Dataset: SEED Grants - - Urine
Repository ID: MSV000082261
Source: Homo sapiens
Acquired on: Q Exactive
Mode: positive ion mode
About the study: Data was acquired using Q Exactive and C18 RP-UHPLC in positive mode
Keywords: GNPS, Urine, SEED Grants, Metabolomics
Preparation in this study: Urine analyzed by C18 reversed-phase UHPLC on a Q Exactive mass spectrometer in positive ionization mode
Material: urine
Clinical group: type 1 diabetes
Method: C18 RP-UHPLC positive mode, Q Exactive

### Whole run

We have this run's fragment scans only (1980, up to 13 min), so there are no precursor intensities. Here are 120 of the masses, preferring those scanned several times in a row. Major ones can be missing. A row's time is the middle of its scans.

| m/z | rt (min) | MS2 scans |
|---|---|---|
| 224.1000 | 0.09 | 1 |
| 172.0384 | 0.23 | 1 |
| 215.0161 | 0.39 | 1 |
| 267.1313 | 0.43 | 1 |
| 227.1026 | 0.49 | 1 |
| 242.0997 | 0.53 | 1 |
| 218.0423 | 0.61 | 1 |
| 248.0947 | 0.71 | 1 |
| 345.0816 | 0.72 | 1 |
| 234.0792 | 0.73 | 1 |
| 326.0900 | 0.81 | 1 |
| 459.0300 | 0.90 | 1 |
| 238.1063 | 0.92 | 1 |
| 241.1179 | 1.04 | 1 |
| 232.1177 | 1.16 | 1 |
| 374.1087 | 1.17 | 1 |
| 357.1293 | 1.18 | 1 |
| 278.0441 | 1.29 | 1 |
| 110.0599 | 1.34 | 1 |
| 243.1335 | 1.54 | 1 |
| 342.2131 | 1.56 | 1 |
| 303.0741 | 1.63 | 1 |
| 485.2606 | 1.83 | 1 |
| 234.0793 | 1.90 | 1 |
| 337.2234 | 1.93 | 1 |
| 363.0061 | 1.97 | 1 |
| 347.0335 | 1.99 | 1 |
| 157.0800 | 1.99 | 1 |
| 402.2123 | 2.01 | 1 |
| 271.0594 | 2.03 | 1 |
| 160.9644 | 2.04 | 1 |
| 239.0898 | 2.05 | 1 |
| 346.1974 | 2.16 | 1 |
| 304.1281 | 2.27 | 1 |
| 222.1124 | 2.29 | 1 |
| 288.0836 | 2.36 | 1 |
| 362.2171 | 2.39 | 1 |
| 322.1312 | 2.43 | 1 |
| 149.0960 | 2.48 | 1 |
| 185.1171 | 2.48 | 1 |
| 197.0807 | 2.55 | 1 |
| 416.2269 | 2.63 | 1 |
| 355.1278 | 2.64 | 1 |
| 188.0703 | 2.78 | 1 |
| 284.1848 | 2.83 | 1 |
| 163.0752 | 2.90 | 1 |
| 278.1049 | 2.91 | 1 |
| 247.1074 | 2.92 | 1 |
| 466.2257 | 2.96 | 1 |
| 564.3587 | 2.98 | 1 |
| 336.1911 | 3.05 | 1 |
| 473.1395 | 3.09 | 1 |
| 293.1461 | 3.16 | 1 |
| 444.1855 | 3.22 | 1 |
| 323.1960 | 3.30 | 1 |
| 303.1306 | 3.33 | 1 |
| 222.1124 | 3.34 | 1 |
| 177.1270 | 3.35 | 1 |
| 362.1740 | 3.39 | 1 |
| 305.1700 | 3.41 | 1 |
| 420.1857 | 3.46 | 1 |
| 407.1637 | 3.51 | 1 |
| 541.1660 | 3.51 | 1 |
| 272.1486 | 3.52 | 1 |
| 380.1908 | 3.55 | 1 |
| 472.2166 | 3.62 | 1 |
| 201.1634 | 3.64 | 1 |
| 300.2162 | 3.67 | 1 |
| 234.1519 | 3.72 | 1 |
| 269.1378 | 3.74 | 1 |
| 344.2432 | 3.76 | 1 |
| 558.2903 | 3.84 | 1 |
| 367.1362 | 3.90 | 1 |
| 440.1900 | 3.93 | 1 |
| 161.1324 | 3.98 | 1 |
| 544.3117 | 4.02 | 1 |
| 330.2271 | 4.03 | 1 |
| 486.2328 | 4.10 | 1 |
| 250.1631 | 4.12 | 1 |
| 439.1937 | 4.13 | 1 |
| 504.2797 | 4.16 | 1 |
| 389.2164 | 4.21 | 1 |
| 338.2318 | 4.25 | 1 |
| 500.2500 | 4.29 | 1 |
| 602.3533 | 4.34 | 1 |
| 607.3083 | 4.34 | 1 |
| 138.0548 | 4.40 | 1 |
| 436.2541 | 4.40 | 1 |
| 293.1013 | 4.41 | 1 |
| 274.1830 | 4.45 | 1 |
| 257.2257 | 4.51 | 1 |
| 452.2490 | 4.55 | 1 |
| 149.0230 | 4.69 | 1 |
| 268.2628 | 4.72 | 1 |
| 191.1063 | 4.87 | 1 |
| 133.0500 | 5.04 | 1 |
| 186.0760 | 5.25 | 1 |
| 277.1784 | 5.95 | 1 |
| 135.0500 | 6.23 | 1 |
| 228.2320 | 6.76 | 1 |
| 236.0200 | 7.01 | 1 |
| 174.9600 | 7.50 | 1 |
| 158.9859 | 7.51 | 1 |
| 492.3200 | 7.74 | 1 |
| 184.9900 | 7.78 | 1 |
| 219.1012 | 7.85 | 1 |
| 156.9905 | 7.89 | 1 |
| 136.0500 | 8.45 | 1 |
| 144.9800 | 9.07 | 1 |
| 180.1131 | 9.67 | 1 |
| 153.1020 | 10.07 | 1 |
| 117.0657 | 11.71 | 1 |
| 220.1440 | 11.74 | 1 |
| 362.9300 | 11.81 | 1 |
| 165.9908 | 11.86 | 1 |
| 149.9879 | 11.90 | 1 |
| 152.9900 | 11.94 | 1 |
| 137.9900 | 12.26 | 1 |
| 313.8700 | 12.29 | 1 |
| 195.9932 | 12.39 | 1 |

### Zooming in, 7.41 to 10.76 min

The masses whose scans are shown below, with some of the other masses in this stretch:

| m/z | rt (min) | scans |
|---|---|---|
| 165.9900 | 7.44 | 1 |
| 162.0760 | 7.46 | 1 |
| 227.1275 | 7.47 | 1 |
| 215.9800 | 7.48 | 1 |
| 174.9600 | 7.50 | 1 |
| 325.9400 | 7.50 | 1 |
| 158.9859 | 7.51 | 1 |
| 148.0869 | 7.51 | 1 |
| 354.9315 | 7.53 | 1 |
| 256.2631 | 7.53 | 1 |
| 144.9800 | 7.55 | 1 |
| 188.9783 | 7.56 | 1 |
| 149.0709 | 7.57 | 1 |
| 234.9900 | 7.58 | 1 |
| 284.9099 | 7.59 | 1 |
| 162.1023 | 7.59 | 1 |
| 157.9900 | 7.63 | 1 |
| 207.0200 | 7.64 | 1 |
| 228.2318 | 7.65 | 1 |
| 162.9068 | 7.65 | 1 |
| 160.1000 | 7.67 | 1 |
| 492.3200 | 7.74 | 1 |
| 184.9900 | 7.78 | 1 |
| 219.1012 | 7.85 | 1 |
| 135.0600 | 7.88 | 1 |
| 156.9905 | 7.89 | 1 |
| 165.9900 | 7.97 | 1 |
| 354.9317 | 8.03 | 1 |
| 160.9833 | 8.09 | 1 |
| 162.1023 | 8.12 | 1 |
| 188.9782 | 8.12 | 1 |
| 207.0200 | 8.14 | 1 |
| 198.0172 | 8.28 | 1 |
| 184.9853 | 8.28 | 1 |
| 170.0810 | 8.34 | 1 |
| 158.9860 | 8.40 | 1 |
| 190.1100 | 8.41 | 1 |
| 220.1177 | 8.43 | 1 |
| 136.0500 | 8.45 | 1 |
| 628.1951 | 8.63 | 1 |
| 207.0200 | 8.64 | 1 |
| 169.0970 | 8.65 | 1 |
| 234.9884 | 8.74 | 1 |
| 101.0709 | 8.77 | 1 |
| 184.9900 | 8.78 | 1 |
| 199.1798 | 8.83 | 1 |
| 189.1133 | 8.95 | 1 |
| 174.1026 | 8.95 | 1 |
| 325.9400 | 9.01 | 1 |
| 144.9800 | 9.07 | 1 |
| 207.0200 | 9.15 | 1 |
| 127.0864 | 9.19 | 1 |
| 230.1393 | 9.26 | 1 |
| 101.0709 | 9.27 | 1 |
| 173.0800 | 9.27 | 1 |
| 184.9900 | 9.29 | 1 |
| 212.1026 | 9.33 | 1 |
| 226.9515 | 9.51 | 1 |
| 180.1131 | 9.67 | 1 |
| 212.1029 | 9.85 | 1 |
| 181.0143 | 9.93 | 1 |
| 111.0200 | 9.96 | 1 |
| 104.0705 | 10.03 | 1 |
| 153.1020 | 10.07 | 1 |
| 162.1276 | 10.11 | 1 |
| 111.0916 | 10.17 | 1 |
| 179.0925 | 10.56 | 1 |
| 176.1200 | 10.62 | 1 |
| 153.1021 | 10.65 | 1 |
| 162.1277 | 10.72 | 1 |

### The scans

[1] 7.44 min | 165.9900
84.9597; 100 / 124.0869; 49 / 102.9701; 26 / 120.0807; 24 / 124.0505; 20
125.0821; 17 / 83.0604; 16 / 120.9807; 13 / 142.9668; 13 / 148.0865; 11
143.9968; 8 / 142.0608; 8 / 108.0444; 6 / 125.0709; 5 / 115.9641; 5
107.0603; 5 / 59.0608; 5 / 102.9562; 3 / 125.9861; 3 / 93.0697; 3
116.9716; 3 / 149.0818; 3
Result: No confident formula. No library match.

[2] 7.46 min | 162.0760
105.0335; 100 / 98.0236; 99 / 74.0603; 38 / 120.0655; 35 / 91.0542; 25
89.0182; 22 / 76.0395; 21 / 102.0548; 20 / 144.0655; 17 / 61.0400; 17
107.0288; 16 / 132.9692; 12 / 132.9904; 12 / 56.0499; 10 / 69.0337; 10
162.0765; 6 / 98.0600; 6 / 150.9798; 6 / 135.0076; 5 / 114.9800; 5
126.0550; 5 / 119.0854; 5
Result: Ion C6H12NO4+, likely [M+H]+ of C6H11NO4; structure open. Confidence 0.96.
Fragment ions:
- m/z 56.0499 C3H6N+
- m/z 69.0337 C4H5O+ loss of C2H7NO3
- m/z 74.0603 C3H8NO+ loss of C3H4O3
- m/z 76.0395 C2H6NO2+ loss of C4H6O2
- m/z 98.0236 C4H4NO2+
- m/z 98.0600 C5H8NO+ loss of CH2O2 + H2O
- m/z 102.0548 C4H8NO2+ loss of C2H4O2
- m/z 120.0655 C4H10NO3+ loss of C2H2O
- m/z 126.0550 C6H8NO2+ loss of 2 H2O
- m/z 144.0655 C6H10NO3+ loss of H2O
- m/z 162.0765 C6H12NO4+ precursor
Possible structures for C6H11NO4 [M+H]+ (probability):
- N-acetyl-threonine, CC(=O)NC(C(=O)O)C(C)O (0.06)
- 3-hydroxybutyroyl glycine, CC(O)CC(=O)NCC(=O)O (0.04)
- not listed (0.90)

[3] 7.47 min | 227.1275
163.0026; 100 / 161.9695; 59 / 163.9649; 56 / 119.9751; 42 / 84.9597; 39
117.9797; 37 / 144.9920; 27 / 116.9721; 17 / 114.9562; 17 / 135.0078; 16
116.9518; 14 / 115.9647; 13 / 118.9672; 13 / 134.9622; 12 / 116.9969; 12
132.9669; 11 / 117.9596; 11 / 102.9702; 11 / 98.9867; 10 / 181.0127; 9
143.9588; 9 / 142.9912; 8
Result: Ion formula probably C12H19O4+. This spectrum alone may not be enough to confirm it. Much of the strong signal is not assigned to this ion.

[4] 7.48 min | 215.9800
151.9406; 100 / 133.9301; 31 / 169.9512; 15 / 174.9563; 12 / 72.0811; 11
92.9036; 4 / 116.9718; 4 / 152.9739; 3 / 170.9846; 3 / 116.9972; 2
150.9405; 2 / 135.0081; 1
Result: Likely inorganic or metal-containing ion. Confidence 0.80.

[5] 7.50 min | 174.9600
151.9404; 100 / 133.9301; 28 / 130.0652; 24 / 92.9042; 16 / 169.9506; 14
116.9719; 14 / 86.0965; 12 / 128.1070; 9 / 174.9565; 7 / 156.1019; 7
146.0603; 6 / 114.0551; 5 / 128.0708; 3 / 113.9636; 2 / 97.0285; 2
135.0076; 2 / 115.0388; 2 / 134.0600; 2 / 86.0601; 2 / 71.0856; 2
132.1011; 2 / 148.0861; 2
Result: Likely inorganic or metal-containing ion. A better scan would help confirm this. Confidence 0.78.

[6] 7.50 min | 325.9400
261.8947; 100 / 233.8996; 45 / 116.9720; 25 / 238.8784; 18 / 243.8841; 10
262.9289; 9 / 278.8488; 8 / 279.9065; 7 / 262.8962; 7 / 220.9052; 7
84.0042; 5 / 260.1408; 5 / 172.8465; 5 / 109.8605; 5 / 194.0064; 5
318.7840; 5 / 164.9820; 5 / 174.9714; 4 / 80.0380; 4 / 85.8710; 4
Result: Likely inorganic or metal-containing ion. Confidence 0.80.

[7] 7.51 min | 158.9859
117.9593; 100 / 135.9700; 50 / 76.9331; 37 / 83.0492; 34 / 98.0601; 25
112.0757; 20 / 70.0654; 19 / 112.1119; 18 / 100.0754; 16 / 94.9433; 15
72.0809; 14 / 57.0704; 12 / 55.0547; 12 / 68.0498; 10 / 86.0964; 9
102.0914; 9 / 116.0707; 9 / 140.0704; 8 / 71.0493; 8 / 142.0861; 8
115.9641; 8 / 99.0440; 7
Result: Likely inorganic or metal-containing ion. A better scan would help confirm this. Confidence 0.78.

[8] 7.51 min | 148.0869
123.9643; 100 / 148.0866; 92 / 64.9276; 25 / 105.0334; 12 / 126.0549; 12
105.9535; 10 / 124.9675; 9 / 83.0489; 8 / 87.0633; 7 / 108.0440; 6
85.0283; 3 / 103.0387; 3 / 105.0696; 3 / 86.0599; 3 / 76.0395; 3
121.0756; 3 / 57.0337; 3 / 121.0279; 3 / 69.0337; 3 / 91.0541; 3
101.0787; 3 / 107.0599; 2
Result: Ion formula probably C8H10N3+. This ion alone may not settle the call. Much of the strong signal is not assigned to this ion.

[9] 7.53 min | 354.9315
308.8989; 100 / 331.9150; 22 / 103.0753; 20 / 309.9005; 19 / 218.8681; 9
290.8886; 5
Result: Likely inorganic or metal-containing ion. Confidence 0.80.

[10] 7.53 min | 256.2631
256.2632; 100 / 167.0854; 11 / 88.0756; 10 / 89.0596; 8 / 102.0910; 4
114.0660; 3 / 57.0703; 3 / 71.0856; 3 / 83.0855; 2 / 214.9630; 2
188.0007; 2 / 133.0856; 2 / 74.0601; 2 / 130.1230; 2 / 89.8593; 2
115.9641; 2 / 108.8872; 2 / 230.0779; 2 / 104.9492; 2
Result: Ion C16H34NO+, likely [M+H]+ of C16H33NO; structure open.

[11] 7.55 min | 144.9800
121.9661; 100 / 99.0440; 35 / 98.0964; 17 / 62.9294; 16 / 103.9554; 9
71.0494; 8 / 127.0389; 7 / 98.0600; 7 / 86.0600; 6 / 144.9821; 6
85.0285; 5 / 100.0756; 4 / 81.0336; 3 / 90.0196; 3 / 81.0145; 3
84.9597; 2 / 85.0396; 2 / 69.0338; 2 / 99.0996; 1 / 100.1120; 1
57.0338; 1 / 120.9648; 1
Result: No confident formula. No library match.

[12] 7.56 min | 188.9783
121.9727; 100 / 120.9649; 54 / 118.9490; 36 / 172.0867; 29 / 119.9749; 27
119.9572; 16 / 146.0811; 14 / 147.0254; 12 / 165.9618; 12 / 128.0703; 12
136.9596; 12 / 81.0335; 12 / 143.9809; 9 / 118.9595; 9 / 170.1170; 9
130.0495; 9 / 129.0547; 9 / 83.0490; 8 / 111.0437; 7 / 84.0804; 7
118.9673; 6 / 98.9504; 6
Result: Likely inorganic or metal-containing ion. A better scan would help confirm this. Confidence 0.78.

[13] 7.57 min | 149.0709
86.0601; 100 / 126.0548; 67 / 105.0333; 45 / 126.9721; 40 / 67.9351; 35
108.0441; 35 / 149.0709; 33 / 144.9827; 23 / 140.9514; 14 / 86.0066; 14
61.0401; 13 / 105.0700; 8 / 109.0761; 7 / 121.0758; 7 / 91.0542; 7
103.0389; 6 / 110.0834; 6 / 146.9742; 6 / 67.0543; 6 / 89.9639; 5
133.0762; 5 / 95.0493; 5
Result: Ion formula probably C8H9N2O+.

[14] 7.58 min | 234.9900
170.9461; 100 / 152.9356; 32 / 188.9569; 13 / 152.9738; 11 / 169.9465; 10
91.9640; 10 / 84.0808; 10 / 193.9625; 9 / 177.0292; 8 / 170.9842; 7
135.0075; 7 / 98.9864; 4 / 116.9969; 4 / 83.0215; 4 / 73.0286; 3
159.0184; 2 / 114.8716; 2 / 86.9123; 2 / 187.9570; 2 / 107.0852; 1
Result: Likely inorganic or metal-containing ion. Confidence 0.80.

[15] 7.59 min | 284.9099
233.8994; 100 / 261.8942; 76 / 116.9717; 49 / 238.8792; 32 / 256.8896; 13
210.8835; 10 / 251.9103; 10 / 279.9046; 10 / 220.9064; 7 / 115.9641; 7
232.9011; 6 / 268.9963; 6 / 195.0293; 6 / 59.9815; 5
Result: Likely inorganic or metal-containing ion. Confidence 0.80.

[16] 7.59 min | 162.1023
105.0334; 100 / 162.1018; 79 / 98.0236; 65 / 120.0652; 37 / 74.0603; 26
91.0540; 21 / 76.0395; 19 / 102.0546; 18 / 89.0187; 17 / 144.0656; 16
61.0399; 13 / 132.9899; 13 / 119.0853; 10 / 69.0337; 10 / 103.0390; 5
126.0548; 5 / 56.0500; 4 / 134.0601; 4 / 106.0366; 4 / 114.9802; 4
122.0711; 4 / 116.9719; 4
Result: Ion formula probably C9H12N3+. This spectrum alone may not be enough to confirm it.

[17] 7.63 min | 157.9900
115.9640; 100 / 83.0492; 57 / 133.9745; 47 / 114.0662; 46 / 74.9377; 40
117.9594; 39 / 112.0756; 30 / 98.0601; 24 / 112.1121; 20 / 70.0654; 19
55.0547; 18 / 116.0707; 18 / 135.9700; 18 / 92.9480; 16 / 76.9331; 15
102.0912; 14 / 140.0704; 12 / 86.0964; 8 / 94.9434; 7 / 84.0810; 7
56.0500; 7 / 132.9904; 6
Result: Likely inorganic or metal-containing ion. A better scan would help confirm this. Confidence 0.78.

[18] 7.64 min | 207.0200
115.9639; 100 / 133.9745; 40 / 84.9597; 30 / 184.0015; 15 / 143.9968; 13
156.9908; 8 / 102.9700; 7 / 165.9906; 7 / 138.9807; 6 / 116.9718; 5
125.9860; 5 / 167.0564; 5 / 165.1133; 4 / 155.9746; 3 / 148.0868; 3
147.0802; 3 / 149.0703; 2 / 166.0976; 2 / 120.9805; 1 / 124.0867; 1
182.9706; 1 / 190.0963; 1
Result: Likely inorganic or metal-containing ion. Confidence 0.80.

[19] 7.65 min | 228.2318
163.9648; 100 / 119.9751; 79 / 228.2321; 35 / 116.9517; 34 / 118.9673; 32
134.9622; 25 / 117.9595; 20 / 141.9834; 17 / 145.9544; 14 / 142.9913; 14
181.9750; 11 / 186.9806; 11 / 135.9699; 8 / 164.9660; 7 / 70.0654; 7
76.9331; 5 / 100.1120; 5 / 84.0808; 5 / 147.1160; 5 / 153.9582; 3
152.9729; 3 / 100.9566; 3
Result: Likely inorganic or metal-containing ion. Confidence 0.80.

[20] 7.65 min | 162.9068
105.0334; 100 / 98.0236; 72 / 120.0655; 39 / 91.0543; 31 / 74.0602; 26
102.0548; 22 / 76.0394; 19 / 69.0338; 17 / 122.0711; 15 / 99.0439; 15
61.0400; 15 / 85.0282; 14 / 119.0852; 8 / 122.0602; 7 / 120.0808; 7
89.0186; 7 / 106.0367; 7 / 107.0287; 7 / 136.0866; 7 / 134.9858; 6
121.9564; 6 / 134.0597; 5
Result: No confident formula. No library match.

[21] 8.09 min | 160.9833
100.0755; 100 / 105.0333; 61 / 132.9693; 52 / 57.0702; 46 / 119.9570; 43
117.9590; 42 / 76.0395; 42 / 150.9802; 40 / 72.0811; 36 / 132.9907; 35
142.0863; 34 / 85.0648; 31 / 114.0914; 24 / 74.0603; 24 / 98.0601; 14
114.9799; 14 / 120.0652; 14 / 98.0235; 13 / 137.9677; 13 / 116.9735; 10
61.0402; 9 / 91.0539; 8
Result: No confident formula. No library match.

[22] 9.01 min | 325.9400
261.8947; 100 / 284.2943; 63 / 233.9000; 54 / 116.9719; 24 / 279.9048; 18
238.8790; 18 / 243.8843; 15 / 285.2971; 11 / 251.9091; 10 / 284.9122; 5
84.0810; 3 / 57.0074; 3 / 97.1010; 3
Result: Likely inorganic or metal-containing ion. Confidence 0.80.

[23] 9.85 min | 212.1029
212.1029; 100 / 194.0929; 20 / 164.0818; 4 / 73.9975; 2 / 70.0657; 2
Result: Ion C9H14N3O3+, likely [M+H]+ of C9H13N3O3; structure open. Confidence 0.89.
Fragment ions:
- m/z 70.0657 C4H8N+
- m/z 164.0818 C8H10N3O+ loss of CH4O2
- m/z 194.0929 C9H12N3O2+ loss of H2O
- m/z 212.1029 C9H14N3O3+ precursor

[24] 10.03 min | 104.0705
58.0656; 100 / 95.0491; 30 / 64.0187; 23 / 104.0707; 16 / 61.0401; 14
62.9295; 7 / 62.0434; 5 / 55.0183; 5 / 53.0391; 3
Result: Ion C4H10NO2+, likely [M+H]+ of C4H9NO2; structure open. Confidence 0.99. Class: Carboxylic acids and derivatives.
Fragment ions:
- m/z 55.0183 C3H3O+
- m/z 58.0656 C3H8N+ loss of CH2O2
- m/z 104.0707 C4H10NO2+ precursor
Possible structures for C4H9NO2 [M+H]+ (probability):
- 2-aminobutyric acid, CCC(N)C(=O)O (0.21)
- Dimethylglycine, CN(C)CC(=O)O (0.08)
- not listed (0.71)

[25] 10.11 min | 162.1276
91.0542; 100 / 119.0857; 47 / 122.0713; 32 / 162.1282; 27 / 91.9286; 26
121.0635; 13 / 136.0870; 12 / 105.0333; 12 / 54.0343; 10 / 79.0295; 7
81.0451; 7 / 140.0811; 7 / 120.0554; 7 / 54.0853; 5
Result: The ion is C11H16N+. Confidence 0.96.
Fragment ions:
- m/z 54.0343 C3H4N+
- m/z 91.0542 C7H7+ loss of C4H9N
- m/z 119.0857 C9H11+ loss of C2H5N
- m/z 162.1282 C11H16N+ precursor
Possible structures for C11H15N [M+H]+ (probability):
- N-ethenyl-1-phenylpropan-2-amine, C=CNC(C)Cc1ccccc1 (0.21)
- CC(Cc1ccccc1)N1CC1 (in silico) (0.09)
- not listed (0.70)

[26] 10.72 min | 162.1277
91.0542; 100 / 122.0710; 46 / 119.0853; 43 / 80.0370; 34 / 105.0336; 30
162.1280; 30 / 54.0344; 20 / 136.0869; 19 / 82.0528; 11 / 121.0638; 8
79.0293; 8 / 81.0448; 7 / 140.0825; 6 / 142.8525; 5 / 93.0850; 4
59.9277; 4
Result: The ion is C11H16N+. Confidence 0.96.
Fragment ions:
- m/z 54.0344 C3H4N+
- m/z 91.0542 C7H7+ loss of C4H9N
- m/z 119.0853 C9H11+ loss of C2H5N
- m/z 162.1280 C11H16N+ precursor
Possible structures for C11H15N [M+H]+ (probability):
- N-ethenyl-1-phenylpropan-2-amine, C=CNC(C)Cc1ccccc1 (0.21)
- CC(Cc1ccccc1)N1CC1 (in silico) (0.09)
- not listed (0.70)

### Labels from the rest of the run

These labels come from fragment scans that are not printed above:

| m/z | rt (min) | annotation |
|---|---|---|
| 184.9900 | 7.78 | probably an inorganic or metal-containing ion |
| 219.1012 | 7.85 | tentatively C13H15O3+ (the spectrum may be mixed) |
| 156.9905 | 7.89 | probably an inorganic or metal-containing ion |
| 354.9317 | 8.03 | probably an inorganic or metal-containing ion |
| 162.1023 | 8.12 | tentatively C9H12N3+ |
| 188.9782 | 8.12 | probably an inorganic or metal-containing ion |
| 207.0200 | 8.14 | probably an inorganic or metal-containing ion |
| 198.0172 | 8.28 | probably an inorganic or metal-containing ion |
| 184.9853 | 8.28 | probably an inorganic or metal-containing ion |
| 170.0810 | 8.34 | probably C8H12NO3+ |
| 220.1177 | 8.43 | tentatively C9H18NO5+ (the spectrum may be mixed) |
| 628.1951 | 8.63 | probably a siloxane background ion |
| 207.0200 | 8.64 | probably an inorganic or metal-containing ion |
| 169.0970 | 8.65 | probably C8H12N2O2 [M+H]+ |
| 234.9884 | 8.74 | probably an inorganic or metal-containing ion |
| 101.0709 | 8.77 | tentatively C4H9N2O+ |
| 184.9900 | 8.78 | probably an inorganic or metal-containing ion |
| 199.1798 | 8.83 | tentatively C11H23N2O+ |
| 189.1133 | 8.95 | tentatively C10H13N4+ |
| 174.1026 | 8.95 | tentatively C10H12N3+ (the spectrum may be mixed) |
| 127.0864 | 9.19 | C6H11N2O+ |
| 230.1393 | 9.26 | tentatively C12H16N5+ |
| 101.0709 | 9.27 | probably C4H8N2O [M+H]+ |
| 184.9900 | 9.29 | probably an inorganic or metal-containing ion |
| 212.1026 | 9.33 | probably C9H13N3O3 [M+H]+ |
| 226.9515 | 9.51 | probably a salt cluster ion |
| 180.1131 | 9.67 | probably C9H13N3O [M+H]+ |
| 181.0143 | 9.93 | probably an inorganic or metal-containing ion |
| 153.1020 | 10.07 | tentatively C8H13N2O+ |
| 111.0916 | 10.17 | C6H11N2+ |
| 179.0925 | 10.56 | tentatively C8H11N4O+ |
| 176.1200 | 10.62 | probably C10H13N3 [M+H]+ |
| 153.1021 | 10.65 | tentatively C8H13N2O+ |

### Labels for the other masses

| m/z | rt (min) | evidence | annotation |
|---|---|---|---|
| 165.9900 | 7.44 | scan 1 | unknown |
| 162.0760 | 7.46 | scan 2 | probably C6H11NO4 [M+H]+ |
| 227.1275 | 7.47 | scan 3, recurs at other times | tentatively C12H19O4+ (the spectrum may be mixed) (perhaps background, or a peak's tail) |
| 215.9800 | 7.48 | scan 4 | probably an inorganic or metal-containing ion |
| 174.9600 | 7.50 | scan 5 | probably an inorganic or metal-containing ion |
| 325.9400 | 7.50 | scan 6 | probably an inorganic or metal-containing ion |
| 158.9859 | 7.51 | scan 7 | probably an inorganic or metal-containing ion |
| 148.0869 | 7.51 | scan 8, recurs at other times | tentatively C8H10N3+ (the spectrum may be mixed) (perhaps background, or a peak's tail) |
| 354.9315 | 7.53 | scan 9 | probably an inorganic or metal-containing ion |
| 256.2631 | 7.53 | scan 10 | probably C16H33NO [M+H]+ |
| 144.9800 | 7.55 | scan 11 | unknown |
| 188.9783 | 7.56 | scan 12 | probably an inorganic or metal-containing ion |
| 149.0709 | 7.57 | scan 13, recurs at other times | tentatively C8H9N2O+ (perhaps background, or a peak's tail) |
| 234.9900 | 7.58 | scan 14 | probably an inorganic or metal-containing ion |
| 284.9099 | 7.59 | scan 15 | probably an inorganic or metal-containing ion |
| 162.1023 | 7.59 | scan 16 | tentatively C9H12N3+ |
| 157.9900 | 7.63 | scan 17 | probably an inorganic or metal-containing ion |
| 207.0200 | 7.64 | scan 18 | probably an inorganic or metal-containing ion |
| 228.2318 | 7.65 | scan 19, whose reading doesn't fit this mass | unknown |
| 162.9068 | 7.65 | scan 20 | unknown |
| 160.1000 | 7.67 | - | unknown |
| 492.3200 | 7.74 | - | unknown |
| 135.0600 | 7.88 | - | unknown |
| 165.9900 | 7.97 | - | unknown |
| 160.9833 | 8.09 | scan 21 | unknown |
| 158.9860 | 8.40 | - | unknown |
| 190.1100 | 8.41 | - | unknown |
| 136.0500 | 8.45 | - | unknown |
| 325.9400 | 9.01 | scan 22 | probably an inorganic or metal-containing ion |
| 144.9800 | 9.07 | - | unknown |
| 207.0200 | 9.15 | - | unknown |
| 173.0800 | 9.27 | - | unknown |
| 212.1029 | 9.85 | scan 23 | probably C9H13N3O3 [M+H]+ |
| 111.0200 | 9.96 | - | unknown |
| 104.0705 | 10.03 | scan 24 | probably C4H9NO2 [M+H]+ |
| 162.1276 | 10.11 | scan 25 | C11H16N+ |
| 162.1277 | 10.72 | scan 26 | C11H16N+ |